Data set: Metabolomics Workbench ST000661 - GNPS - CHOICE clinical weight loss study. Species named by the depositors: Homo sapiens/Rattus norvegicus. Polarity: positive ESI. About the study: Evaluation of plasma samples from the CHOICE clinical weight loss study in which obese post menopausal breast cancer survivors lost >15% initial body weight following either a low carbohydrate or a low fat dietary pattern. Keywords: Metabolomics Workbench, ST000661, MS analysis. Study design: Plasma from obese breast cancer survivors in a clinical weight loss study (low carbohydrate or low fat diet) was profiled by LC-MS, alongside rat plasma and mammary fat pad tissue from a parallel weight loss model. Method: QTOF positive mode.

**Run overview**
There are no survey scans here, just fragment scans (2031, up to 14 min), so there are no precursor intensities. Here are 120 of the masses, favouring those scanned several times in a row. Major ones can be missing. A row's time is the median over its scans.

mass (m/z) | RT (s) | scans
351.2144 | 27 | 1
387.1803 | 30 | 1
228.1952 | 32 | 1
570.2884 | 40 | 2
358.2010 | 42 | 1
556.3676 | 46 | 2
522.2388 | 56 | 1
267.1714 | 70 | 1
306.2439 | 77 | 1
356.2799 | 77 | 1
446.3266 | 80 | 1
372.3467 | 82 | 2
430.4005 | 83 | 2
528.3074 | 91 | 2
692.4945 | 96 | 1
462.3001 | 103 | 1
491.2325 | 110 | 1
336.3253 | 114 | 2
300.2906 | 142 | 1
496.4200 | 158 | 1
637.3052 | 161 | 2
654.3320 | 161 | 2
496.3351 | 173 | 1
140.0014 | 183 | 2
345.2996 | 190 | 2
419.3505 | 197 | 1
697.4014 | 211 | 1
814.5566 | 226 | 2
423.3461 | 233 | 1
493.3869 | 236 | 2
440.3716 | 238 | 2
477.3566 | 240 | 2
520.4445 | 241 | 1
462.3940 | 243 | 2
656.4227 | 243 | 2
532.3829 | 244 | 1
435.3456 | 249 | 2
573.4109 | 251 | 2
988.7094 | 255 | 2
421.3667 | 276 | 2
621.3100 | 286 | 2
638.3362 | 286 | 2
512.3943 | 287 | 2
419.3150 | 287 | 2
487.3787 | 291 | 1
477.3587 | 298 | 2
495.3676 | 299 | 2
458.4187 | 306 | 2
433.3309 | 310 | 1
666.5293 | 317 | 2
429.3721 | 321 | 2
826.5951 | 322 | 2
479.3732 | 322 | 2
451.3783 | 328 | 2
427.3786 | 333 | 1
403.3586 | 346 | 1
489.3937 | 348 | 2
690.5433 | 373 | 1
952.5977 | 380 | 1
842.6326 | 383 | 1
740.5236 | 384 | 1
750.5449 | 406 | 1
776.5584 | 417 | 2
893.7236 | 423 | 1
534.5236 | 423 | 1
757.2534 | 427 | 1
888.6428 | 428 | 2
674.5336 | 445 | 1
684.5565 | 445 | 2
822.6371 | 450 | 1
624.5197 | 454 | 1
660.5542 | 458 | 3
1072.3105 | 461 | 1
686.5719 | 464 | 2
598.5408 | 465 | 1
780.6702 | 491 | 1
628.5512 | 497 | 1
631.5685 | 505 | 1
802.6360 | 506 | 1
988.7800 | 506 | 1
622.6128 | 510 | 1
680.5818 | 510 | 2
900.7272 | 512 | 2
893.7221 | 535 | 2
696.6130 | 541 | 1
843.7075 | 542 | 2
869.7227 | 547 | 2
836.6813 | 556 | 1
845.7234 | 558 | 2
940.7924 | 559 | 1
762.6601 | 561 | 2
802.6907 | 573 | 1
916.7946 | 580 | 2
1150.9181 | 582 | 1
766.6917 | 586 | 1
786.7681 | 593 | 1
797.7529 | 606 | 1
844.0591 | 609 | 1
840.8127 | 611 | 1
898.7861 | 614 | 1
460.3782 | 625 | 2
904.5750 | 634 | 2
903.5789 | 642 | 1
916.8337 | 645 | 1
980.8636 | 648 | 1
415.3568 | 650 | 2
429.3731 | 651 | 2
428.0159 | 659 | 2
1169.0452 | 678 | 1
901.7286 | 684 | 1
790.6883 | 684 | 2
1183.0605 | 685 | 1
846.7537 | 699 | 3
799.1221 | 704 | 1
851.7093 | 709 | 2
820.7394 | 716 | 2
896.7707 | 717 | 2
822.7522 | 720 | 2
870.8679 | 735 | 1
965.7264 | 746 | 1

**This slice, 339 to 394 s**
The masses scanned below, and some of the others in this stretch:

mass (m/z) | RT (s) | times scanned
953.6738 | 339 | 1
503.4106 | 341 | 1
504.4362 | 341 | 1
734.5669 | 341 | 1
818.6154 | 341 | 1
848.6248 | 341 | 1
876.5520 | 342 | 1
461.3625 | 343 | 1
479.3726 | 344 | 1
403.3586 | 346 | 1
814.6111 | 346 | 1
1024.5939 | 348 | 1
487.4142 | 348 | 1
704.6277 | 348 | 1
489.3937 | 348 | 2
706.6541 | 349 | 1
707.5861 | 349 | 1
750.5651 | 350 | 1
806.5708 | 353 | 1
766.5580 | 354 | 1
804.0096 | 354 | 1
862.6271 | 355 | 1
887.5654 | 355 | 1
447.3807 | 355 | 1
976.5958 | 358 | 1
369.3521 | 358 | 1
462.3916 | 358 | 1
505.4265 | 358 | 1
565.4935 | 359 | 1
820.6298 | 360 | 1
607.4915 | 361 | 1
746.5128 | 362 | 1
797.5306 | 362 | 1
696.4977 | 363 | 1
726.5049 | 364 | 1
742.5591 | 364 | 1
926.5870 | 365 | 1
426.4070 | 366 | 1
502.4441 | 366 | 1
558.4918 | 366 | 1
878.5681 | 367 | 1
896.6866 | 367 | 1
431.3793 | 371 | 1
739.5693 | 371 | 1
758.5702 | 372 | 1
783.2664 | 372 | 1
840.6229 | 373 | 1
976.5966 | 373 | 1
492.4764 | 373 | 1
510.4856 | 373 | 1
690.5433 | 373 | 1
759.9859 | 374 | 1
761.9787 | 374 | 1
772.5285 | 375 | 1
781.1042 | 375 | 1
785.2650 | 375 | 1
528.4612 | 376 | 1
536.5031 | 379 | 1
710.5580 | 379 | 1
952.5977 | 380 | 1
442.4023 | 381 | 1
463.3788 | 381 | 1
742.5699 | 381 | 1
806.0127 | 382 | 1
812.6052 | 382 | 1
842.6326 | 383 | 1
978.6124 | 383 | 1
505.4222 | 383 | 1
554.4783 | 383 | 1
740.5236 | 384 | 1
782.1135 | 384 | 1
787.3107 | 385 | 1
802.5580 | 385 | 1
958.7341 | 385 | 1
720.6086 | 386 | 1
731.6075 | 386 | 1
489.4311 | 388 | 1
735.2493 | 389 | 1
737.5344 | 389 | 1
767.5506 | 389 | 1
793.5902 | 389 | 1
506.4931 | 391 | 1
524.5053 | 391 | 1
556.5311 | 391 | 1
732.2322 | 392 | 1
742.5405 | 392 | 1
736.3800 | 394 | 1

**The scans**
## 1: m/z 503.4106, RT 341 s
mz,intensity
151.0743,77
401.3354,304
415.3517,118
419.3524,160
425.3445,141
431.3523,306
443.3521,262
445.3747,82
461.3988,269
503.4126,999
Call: Neutral losses: C2H2O to 461.3988.

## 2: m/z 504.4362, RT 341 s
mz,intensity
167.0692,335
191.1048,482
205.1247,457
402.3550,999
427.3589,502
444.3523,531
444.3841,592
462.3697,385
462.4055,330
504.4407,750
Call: Unassigned.

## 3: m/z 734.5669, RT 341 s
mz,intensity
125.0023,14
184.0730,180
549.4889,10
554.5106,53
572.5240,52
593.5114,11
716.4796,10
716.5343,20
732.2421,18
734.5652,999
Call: PC 32:0, C40H80NO8P, [M+H]+; phosphatidylcholine by its class-specific fragments.
Fragment ions: 184.0730 C5H15NO4P+; 549.4889 C35H65O4+; 572.5240 C34H70NO5+ (C6H11O3P lost); 593.5114 C37H69O5+; 734.5652 C40H81NO8P+ precursor

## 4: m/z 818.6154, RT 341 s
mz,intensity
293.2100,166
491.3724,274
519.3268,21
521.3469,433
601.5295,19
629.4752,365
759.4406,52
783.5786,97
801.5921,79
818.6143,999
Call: Neutral losses: NH3 to 801.5921, H2O + NH3 to 783.5786.

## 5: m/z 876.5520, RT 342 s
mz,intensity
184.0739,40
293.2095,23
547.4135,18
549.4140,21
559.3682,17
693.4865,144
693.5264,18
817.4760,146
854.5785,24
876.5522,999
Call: C50H80NNaO8P+; most likely C50H80NO8P as [M+Na]+. No structure assigned. Likely class: Glycerophospholipids.
Fragment ions: 293.2095 C16H30NaO3+; 817.4760 C47H71NaO8P+ (C3H9N lost); 876.5522 C50H80NNaO8P+ precursor

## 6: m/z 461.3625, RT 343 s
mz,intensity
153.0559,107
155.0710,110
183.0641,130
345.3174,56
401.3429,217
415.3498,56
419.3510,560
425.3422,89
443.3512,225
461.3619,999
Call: The ion is C29H49O4+.
Fragment ions: 155.0710 C8H11O3+; 345.3174 C24H41O+ (C5H8O3 lost); 401.3429 C27H45O2+ (C2H4O2 lost); 419.3510 C27H47O3+ (C2H2O lost); 425.3422 C29H45O2+ (2 H2O lost); 443.3512 C29H47O3+ (H2O lost); 461.3619 C29H49O4+ precursor

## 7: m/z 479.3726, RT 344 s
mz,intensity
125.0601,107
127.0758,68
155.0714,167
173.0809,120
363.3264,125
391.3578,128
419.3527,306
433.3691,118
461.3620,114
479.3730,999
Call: C29H51O5+; most likely C29H50O5 as [M+H]+. No structure assigned.
Fragment ions: 125.0601 C7H9O2+; 127.0758 C7H11O2+; 155.0714 C8H11O3+; 173.0809 C8H13O4+; 363.3264 C24H43O2+ (C5H8O3 lost); 391.3578 C26H47O2+ (C3H4O3 lost); 419.3527 C27H47O3+ (C2H4O2 lost); 433.3691 C28H49O3+ (CH2O2 lost); 461.3620 C29H49O4+ (H2O lost); 479.3730 C29H51O5+ precursor

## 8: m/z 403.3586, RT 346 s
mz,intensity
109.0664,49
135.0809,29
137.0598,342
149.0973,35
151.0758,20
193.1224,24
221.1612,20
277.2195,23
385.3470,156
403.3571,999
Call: Tentatively delta-Tocopherol, Cc1cc(O)cc2c1OC(C)(CCCC(C)CCCC(C)CCCC(C)C)CC2 or a related isomer (C27H46O2, [M+H]+). A better scan would help confirm this.
Possible structures for C27H46O2 [M+H]+ (probability): 38% delta-Tocopherol, Cc1cc(O)cc2c1OC(C)(CCCC(C)CCCC(C)CCCC(C)C)CC2; 5% CC1=CC(=O)C=C(CCC(C)CCCC(C)CCCC(C)CCCC(C)C)C1=O (in silico); 3% CC(=CCc1cc(O)c(C)cc1O)CCCC(C)CCCC(C)CCCC(C)C; 3% Cc1c(O)ccc2c1CCC(C)(CCCC(C)CCCC(C)CCCC(C)C)O2; 3% Cc1cc(O)cc2c1OC(C)C(CCCC(C)CCCC(C)CCCC(C)C)C2; 48% none of these
Fragment ions: 135.0809 C9H11O+; 137.0598 C8H9O2+; 151.0758 C9H11O2+; 193.1224 C12H17O2+; 385.3470 C27H45O+ (H2O lost); 403.3571 C27H47O2+ precursor

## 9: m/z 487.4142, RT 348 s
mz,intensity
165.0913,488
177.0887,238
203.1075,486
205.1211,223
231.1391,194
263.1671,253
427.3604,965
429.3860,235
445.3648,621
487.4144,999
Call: Tentative composition C32H55O3+. Another ion of the same compound would help confirm this.

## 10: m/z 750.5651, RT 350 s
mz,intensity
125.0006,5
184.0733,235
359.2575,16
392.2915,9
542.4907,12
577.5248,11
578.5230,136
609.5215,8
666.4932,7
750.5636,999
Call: Lipid PS O-34:0 (C40H80NO9P, [M+H]+); chains and positions are not fixed.
Fragment ions: 184.0733 C5H15NO4P+; 359.2575 C23H35O3+; 750.5636 C40H81NO9P+ precursor

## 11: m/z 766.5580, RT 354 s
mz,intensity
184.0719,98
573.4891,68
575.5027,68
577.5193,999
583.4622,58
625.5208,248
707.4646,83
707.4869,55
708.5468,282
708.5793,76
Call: Tentative composition C40H81NO10P+. Likely class: Glycerophospholipids.
Fragment ions: 573.4891 C37H65O4+; 575.5027 C37H67O4+; 577.5193 C37H69O4+; 707.4869 C37H72O10P+ (C3H9N lost)

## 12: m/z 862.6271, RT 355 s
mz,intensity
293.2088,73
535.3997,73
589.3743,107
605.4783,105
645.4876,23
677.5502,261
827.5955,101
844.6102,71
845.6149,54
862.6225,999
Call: The ion is C46H88NO13+. A better scan would help confirm this.

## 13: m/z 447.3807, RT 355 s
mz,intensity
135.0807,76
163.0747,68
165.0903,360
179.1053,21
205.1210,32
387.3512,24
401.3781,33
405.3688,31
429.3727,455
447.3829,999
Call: C29H51O3+; most likely C29H50O3 as [M+H]+. No structure assigned.
Possible structures for C29H50O3 [M+H]+ (probability): 50% Tocopherylquinone, CC1=C(C)C(=O)C(CCC(C)(O)CCCC(C)CCCC(C)CCCC(C)C)=C(C)C1=O; 6% CC1=C(C)C(=O)C2(CCC(C)CCCC(C)CCCC(C)CCCC(C)C)OC2(C)C1=O; 6% CC1=C(C)C2=C(CCC(C)(CCCC(C)CCCC(C)CCCC(C)C)O2)C(C)(O)C1=O; 5% Cc1c(O)c(C)c2c(c1CO)OC(C)(CCCC(C)CCCC(C)CCCC(C)C)CC2; 4% CC1=C(C)C(C)(O)C(=O)C2=C1OC(C)(CCCC(C)CCCC(C)CCCC(C)C)CC2; 29% none of these
Fragment ions: 135.0807 C9H11O+; 163.0747 C10H11O2+; 165.0903 C10H13O2+; 401.3781 C28H49O+ (CH2O2 lost); 429.3727 C29H49O2+ (H2O lost); 447.3829 C29H51O3+ precursor

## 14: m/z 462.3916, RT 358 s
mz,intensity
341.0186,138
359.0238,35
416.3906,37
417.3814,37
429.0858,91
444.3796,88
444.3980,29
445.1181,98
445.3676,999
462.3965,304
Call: Ranked ion formulas (unconfirmed): C29H52NO3+, score 0.76.

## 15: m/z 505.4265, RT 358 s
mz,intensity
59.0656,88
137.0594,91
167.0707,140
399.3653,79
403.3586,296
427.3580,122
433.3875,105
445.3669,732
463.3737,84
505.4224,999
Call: Ranked ion formulas (unconfirmed): C32H57O4+, score 0.55. Top candidate: [M+H]+ of C32H56O4. Assuming C32H57O4+: fragment formulas: 445.3669 C29H49O3+, 427.3580 C29H47O2+, 403.3586 C27H47O2+, 167.0707 C9H11O3+, 137.0594 C8H9O2+.

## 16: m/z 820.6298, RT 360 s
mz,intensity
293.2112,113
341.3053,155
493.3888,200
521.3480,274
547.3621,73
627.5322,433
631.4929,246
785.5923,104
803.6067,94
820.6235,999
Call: Neutral losses: NH3 to 803.6067, H2O + NH3 to 785.5923.

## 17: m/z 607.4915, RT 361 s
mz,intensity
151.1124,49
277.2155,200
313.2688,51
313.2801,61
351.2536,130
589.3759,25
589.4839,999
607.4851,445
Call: C37H67O6+; most likely C37H66O6 as [M+H]+. No structure assigned.
Fragment ions: 151.1124 C10H15O+; 277.2155 C18H29O2+; 351.2536 C21H35O4+; 589.4839 C37H65O5+ (H2O lost)

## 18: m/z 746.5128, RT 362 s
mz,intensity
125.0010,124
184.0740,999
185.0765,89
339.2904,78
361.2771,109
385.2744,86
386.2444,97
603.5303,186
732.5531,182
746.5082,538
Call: Tentative composition C43H73NO7P+. A better scan would help confirm this.
Fragment ions: 184.0740 C5H15NO4P+; 339.2904 C21H39O3+; 361.2771 C26H35N+•; 385.2744 C25H37O3+; 386.2444 C20H37NO4P+; 746.5082 C43H73NO7P+ precursor

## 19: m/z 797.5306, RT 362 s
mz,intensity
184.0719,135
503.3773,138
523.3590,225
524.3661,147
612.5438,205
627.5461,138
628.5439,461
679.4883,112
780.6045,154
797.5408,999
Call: Tentative composition C42H79NaO10P+.

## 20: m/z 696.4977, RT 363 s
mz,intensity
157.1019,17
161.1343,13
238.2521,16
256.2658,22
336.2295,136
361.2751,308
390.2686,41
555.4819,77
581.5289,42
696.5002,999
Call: A weak lead: PE O-34:5, C39H70NO7P, [M+H]+.
Fragment ions: 157.1019 C12H13+; 238.2521 C16H32N+; 336.2295 C16H35NO4P+; 361.2751 C23H37O3+; 696.5002 C39H71NO7P+ precursor

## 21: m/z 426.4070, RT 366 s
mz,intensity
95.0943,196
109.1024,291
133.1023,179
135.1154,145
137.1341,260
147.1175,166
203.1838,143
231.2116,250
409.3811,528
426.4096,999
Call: Tentative composition C30H52N+. A better scan would help confirm this.

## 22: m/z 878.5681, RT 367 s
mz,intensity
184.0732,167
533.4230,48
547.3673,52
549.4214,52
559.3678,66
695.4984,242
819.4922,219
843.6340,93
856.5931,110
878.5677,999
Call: C50H82NNaO8P+; most likely C50H82NO8P as [M+Na]+. No structure assigned.
Fragment ions: 819.4922 C47H73NaO8P+ (C3H9N lost); 878.5677 C50H82NNaO8P+ precursor

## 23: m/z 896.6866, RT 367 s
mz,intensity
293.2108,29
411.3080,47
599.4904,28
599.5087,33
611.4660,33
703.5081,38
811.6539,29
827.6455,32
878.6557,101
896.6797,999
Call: No confident match or formula.

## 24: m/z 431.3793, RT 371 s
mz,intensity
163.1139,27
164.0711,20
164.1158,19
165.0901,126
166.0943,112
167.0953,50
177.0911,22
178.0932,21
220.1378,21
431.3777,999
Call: Unknown.

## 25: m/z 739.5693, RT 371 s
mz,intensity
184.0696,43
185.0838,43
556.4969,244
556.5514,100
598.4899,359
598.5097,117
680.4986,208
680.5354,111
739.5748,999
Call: Tentative composition C40H81N2NaO6P+.
Fragment ions: 680.4986 C37H72NNaO6P+ (C3H9N lost); 739.5748 C40H81N2NaO6P+ precursor

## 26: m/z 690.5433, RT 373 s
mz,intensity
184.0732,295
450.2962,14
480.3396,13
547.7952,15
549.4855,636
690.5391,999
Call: Ranked ion formulas (unconfirmed): C38H77NO7P+, score 0.86. Top candidate: [M+H]+ of C38H76NO7P. Assuming C38H77NO7P+: fragments: 549.4855 C35H65O4+, 184.0732 C5H15NO4P+.

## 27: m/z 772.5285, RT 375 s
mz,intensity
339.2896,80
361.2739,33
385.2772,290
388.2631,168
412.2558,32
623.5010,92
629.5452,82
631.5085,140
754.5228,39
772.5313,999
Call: A weak lead: PE O-40:9, C45H74NO7P, [M+H]+.
Fragment ions: 339.2896 C21H39O3+; 361.2739 C23H37O3+; 385.2772 C28H35N+•; 631.5085 C43H67O3+ (C2H8NO4P lost); 772.5313 C45H75NO7P+ precursor

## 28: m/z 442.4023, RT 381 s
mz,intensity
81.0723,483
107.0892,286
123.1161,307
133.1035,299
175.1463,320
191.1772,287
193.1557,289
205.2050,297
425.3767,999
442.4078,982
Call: Neutral losses: NH3 to 425.3767. By mass alone: 123.1161 C9H15+.

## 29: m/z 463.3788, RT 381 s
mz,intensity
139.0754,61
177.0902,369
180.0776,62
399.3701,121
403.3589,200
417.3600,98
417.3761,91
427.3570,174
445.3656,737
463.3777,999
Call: Tentative composition C29H51O4+. Another ion of the same compound would help confirm this.

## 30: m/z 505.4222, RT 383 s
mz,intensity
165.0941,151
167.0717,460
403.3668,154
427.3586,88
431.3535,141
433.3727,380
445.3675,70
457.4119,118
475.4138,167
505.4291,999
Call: Neutral losses: CH2O to 475.4138.

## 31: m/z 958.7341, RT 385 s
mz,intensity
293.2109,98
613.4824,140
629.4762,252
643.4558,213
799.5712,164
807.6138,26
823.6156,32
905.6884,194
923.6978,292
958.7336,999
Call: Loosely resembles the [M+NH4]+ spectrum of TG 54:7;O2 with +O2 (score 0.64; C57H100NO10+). Neutral losses: H2O + NH3 to 923.6978.

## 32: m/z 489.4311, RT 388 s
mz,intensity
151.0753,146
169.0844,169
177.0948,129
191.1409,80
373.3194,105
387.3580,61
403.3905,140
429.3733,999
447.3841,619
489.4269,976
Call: Ranked ion formulas (unconfirmed): C32H57O3+, score 0.19. Neutral losses: C3H6 to 447.3841.

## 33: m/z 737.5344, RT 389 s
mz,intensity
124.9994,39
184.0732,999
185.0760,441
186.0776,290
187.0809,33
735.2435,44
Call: A weak lead: PC O-34:6, C42H74NO7P, [M+H]+. The selected precursor is its M+1 isotope peak.

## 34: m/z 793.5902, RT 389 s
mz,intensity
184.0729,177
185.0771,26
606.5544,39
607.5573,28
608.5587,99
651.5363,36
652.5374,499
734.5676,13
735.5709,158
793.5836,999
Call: Probably PC O-38:6, C46H82NO7P, as [M+H]+. The selected precursor is its M+1 isotope peak.

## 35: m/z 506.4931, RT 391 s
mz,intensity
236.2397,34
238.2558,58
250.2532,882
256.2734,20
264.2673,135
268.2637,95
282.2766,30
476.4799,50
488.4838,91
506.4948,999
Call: C33H64NO2+; most likely C33H65NO3 as [M+H-H2O]+. No structure assigned. A better scan would help confirm this.
Fragment ions: 250.2532 C17H32N+; 268.2637 C17H34NO+; 488.4838 C33H62NO+ (H2O lost); 506.4948 C33H64NO2+ precursor

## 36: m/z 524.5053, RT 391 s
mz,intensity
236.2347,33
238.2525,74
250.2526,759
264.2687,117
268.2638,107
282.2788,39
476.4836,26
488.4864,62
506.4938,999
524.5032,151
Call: Comes out with scan 35, and together they fit one molecule, C33H65NO3, as [M+H-H2O]+ there and [M+H]+ here. A weak lead: Cer 33:1;O2, C33H65NO3, [M+H]+.
Fragment ions: 238.2525 C16H32N+; 250.2526 C17H32N+; 264.2687 C18H34N+; 268.2638 C17H34NO+; 506.4938 C33H64NO2+ (H2O lost); 524.5032 C33H66NO3+ precursor

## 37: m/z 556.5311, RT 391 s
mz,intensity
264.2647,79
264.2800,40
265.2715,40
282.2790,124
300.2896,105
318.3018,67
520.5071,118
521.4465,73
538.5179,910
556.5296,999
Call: Probably Cer 34:0;O3, C34H69NO4, as [M+H]+.
Fragment ions: 282.2790 C18H36NO+; 300.2896 C18H38NO2+; 318.3018 C18H40NO3+; 520.5071 C34H66NO2+ (2 H2O lost); 538.5179 C34H68NO3+ (H2O lost); 556.5296 C34H70NO4+ precursor

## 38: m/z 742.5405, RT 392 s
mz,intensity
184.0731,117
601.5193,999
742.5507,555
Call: Tentative composition C41H77NO8P+. Likely class: Glycerophospholipids.
Fragment ions: 184.0731 C5H15NO4P+; 601.5193 C39H69O4+ (C2H8NO4P lost)

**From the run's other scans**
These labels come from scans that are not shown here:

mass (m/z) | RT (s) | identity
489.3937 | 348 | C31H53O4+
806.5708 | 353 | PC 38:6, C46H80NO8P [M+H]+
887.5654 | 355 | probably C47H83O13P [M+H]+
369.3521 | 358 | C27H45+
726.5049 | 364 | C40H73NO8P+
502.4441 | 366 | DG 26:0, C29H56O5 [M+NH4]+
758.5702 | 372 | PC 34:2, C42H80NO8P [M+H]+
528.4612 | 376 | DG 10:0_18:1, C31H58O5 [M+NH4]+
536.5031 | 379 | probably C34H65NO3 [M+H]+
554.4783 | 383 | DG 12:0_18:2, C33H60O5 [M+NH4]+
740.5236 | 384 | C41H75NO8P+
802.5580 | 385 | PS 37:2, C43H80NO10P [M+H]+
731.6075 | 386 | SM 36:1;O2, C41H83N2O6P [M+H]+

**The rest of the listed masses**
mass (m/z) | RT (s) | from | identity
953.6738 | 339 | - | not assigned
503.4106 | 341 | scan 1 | not assigned
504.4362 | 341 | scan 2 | not assigned
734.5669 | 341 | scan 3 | PC 32:0, C40H80NO8P [M+H]+
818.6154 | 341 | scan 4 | not assigned
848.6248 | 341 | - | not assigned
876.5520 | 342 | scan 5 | probably C50H80NO8P [M+Na]+
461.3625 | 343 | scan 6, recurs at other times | C29H49O4+ (perhaps background, or a peak's tail)
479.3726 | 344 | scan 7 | probably C29H50O5 [M+H]+
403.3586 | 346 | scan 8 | tentatively delta-Tocopherol or an isomer, C27H46O2 [M+H]+
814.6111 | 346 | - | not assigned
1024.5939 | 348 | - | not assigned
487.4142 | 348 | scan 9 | tentatively C32H55O3+
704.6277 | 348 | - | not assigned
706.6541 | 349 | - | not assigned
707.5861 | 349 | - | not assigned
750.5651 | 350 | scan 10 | PS O-34:0, C40H80NO9P [M+H]+
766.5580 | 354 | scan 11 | tentatively C40H81NO10P+
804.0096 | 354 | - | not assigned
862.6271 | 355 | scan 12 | probably C46H88NO13+
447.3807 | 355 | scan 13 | probably C29H50O3 [M+H]+
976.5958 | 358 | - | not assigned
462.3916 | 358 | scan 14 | not assigned
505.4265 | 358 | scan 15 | not assigned
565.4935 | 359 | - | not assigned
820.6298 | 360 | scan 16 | not assigned
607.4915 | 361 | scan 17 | probably C37H66O6 [M+H]+
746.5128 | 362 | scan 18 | tentatively C43H73NO7P+
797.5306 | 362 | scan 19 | tentatively C42H79NaO10P+
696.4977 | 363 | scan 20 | tentatively PE O-34:5, C39H70NO7P [M+H]+
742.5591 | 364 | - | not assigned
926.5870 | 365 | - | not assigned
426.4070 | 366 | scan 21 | tentatively C30H52N+
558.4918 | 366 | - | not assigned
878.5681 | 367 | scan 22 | probably C50H82NO8P [M+Na]+
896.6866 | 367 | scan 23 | not assigned
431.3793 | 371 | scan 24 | not assigned
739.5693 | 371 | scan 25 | tentatively C40H81N2NaO6P+
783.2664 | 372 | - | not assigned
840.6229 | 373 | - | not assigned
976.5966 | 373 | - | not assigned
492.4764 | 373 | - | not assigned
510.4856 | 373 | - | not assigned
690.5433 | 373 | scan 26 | not assigned
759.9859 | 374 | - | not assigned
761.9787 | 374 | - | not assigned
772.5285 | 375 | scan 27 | tentatively PE O-40:9, C45H74NO7P [M+H]+
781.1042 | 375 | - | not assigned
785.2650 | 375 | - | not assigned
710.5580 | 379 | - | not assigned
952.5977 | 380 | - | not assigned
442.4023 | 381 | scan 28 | not assigned
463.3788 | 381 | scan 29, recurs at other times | tentatively C29H51O4+ (perhaps background, or a peak's tail)
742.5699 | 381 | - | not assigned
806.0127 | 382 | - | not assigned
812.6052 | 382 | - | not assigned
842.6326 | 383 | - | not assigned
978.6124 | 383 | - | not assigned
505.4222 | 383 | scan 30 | not assigned
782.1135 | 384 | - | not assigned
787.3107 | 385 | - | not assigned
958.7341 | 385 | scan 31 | not assigned
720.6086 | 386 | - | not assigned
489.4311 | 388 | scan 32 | not assigned
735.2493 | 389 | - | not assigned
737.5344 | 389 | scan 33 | perhaps an isotope peak of C42H75NO7P+
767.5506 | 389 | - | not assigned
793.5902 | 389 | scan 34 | perhaps an isotope peak of C46H83NO7P+
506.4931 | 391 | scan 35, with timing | probably [M+H-H2O]+ of the molecule that gives 524.5053 (tentatively Cer 33:1;O2)
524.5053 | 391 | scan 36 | tentatively Cer 33:1;O2, C33H65NO3 [M+H]+
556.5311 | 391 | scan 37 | likely Cer 34:0;O3, C34H69NO4 [M+H]+
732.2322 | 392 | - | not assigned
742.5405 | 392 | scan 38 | tentatively C41H77NO8P+
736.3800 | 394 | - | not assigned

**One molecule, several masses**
- At 391 s, 2 masses probably come from one molecule, tentatively Cer 33:1;O2 (C33H65NO3): 524.5053 [M+H]+ and 506.4931 [M+H-H2O]+.